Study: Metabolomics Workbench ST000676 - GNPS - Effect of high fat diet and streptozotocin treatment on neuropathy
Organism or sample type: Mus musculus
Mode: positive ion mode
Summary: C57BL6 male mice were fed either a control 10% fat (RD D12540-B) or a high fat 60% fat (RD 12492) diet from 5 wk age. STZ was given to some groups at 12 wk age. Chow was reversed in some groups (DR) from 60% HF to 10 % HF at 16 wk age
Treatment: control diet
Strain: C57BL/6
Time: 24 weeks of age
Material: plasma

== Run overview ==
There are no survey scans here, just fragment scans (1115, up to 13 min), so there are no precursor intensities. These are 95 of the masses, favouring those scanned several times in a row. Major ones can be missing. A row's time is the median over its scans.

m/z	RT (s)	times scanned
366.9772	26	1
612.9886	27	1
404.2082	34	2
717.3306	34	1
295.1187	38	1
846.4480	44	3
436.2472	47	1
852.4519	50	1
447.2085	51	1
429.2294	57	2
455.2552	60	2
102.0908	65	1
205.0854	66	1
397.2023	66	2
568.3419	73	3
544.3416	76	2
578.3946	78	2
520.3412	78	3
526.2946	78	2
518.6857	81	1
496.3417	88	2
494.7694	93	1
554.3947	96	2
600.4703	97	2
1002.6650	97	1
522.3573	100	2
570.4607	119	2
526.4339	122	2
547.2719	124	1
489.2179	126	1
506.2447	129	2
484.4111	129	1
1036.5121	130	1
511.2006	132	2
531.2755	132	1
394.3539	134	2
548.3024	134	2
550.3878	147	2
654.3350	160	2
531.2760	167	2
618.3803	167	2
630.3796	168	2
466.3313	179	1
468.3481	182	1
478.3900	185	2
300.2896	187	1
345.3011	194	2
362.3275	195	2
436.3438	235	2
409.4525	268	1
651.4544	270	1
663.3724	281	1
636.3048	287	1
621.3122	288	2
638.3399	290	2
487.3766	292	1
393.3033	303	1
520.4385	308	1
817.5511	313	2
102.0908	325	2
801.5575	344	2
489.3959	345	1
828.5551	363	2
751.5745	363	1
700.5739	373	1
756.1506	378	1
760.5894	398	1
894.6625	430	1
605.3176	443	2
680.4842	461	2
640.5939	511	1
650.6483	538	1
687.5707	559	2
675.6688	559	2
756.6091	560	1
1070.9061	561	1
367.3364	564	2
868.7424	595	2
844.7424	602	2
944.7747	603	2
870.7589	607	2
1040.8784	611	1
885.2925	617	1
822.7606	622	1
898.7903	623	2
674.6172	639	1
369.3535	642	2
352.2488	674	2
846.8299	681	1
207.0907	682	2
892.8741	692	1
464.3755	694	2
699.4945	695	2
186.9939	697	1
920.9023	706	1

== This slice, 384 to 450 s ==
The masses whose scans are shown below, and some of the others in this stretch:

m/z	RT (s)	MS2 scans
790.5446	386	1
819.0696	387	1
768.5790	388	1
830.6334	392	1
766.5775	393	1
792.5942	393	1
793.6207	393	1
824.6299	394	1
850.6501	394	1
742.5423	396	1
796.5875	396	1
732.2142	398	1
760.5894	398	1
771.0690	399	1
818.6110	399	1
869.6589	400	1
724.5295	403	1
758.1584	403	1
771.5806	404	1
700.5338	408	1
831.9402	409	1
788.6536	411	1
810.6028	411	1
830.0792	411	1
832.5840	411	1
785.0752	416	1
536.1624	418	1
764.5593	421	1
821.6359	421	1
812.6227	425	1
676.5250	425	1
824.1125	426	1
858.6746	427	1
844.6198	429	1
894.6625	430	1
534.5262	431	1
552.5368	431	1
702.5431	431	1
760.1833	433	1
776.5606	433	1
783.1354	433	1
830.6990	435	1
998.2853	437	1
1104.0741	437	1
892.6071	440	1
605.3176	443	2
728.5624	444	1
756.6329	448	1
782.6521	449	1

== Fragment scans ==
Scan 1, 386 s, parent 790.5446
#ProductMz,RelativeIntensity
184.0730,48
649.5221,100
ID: Losses from the precursor: C2H8NO4P to 649.5221. Peaks explained: 649.5221 C43H69O4+, 184.0730 C5H15NO4P+. Ion formula probably C45H77NO8P+. Estimated probability 0.83. Likely class: Glycerophospholipids.

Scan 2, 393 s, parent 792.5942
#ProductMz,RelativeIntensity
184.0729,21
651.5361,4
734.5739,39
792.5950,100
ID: Ion formula probably C46H83NO7P+. This scan alone may not settle the call.

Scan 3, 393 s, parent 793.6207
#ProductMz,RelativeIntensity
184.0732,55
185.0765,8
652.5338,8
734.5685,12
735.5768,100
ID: Fragments: 735.5768 C43H80N2O5P+, 184.0732 C5H15NO4P+. A weak lead: SM 41:5;O2, C46H85N2O6P, [M+H]+. Estimated probability 0.65.

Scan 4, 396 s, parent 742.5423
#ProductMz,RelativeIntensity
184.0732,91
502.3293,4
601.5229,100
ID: Losses from the precursor: C2H8NO4P to 601.5229. Assigned ions: 601.5229 C39H69O4+, 502.3293 C26H49NO6P+, 184.0732 C5H15NO4P+. Ion formula probably C41H77NO8P+. Estimated probability 0.80. Likely class: Glycerophospholipids.

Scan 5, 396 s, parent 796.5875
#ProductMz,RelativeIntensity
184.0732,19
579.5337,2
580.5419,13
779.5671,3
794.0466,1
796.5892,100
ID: Fragment formulas: 579.5337 C37H71O4+, 184.0732 C5H15NO4P+. Ion formula probably C45H83NO8P+. Estimated probability 0.65.

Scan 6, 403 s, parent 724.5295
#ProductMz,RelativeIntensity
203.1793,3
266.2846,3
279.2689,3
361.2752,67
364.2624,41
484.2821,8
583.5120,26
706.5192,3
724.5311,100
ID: Assigned product ions: 583.5120 C39H67O3+, 484.2821 C25H43NO6P+, 361.2752 C23H37O3+. A weak lead: PE O-36:5, C41H74NO7P, [M+H]+. Estimated probability 0.59.

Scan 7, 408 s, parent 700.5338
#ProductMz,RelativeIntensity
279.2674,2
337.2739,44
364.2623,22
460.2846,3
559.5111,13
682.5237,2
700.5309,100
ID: Losses from the precursor: C2H8NO4P to 559.5111. Fragment formulas: 559.5111 C37H67O3+, 460.2846 C23H43NO6P+, 337.2739 C21H37O3+, 279.2674 C19H35O+. A weak lead: PE O-34:3, C39H74NO7P, [M+H]+. Estimated probability 0.58.

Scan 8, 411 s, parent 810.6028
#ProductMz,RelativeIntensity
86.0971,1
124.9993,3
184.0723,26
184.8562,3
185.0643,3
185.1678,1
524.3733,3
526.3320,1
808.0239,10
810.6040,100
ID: Assigned ions: 524.3733 C26H55NO7P+, 184.0723 C5H15NO4P+. [M+H]+ of PC 38:4, C46H84NO8P (rule-based lipid annotation).

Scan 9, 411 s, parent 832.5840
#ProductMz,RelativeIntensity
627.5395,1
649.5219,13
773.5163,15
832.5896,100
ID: Comes out with scan 8, and together they fit one molecule, C46H84NO8P, as [M+H]+ there and [M+Na]+ here. The ion is then C46H84NNaO8P+.

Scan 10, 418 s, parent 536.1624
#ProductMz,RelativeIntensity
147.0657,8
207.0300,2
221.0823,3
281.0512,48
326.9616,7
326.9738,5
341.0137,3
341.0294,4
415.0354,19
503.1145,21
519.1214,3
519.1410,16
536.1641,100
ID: Reads as siloxane background ion. Estimated probability 0.95.

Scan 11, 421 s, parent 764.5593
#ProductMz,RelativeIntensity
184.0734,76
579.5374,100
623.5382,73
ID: Losses from the precursor: C2H8NO4P to 623.5382. Ion formula probably C44H79NO7P+. Estimated probability 0.64.

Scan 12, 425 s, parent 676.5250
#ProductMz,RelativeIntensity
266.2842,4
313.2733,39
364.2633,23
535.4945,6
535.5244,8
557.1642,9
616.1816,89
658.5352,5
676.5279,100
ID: Peaks explained: 313.2733 C19H37O3+, 266.2842 C18H36N+. Composition C37H75NO7P+; not identified further.

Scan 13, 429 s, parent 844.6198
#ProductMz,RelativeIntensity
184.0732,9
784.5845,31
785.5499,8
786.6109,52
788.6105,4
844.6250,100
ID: A weak lead: PC O-40:5, C48H88NO7P, [M+Na]+. Another ion of the same compound would help confirm this. Estimated probability 0.64.

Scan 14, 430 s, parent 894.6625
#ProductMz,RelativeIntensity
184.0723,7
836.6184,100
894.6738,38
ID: Ion formula probably C48H94NO11S+. What was isolated is the M+2 isotope of that ion.

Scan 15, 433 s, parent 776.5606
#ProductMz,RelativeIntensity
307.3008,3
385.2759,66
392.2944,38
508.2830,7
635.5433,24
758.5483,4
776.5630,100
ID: Assigned ions: 758.5483 C45H77NO6P+, 635.5433 C43H71O3+, 508.2830 C27H43NO6P+. A weak lead: PE O-40:7, C45H78NO7P, [M+H]+. Estimated probability 0.51.

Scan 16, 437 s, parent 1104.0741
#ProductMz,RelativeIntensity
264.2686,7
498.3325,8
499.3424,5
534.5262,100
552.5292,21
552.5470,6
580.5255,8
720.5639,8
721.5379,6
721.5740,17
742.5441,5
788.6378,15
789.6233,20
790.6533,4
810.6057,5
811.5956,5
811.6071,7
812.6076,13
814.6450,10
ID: Ion formula probably C70H139N2O6+. This scan alone may not settle the call.

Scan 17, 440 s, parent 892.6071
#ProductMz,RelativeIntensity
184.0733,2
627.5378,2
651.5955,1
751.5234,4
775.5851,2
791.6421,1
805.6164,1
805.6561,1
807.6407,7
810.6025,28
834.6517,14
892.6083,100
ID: A weak lead: PS 42:3, C48H88NO10P, [M+Na]+. Another ion of the same compound would help confirm this. Estimated probability 0.88.

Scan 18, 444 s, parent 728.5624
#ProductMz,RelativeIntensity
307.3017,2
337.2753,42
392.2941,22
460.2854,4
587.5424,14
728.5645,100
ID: Losses from the precursor: C2H8NO4P to 587.5424. Assigned product ions: 587.5424 C39H71O3+, 460.2854 C23H43NO6P+, 337.2753 C21H37O3+, 307.3017 C21H39O+. A weak lead: PE O-36:3, C41H78NO7P, [M+H]+. Estimated probability 0.52.

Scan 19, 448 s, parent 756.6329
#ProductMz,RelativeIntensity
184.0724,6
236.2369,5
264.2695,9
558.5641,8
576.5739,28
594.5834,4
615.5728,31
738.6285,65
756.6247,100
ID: Tentative formulas, best first: C44H86NO8+, score 0.41. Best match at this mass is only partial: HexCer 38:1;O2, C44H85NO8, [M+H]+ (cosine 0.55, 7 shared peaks).

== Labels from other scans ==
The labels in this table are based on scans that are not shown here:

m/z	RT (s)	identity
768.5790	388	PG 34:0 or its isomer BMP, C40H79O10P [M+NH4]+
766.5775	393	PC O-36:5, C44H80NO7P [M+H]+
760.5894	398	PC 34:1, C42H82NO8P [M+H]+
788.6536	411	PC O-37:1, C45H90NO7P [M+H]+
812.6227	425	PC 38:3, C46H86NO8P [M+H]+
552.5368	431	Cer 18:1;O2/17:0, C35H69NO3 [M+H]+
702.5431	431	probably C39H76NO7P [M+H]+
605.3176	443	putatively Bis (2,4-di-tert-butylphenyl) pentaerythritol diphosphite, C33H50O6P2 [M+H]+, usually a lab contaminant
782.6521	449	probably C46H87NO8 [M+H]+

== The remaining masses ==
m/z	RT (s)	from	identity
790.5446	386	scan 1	tentatively C45H77NO8P+
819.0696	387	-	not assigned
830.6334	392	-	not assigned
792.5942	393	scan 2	tentatively C46H83NO7P+
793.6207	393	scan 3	tentatively SM 41:5;O2, C46H85N2O6P [M+H]+
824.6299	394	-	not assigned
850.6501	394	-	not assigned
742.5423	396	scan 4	tentatively C41H77NO8P+
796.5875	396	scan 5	tentatively C45H83NO8P+
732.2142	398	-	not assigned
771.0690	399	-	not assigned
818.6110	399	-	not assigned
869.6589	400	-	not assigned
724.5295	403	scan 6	tentatively PE O-36:5, C41H74NO7P [M+H]+
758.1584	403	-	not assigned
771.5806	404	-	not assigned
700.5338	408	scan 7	tentatively PE O-34:3, C39H74NO7P [M+H]+
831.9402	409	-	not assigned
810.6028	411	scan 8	PC 38:4, C46H84NO8P [M+H]+
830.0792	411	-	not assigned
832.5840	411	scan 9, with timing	probably [M+Na]+ of the molecule that gives 810.6028 (PC 38:4)
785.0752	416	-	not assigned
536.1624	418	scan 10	probably a siloxane background ion
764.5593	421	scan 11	tentatively C44H79NO7P+
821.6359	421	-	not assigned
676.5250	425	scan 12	probably C37H75NO7P+
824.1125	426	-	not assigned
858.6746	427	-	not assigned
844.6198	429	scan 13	tentatively PC O-40:5, C48H88NO7P [M+Na]+
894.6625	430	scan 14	perhaps an isotope peak of C48H94NO11S+
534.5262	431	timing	probably [M+H-H2O]+ of the molecule that gives 552.5368 (Cer 18:1;O2/17:0)
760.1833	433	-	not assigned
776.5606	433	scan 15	tentatively PE O-40:7, C45H78NO7P [M+H]+
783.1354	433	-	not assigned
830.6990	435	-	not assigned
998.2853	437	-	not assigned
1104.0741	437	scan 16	tentatively C70H139N2O6+
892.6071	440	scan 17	tentatively PS 42:3, C48H88NO10P [M+Na]+
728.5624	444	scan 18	tentatively PE O-36:3, C41H78NO7P [M+H]+
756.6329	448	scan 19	not assigned

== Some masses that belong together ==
- At 411 s, 2 masses probably come from one molecule, PC 38:4 (C46H84NO8P): 810.6028 [M+H]+ and 832.5840 [M+Na]+.
- At 431 s, 2 masses probably come from one molecule, Cer 18:1;O2/17:0 (C35H69NO3): 552.5368 [M+H]+ and 534.5262 [M+H-H2O]+.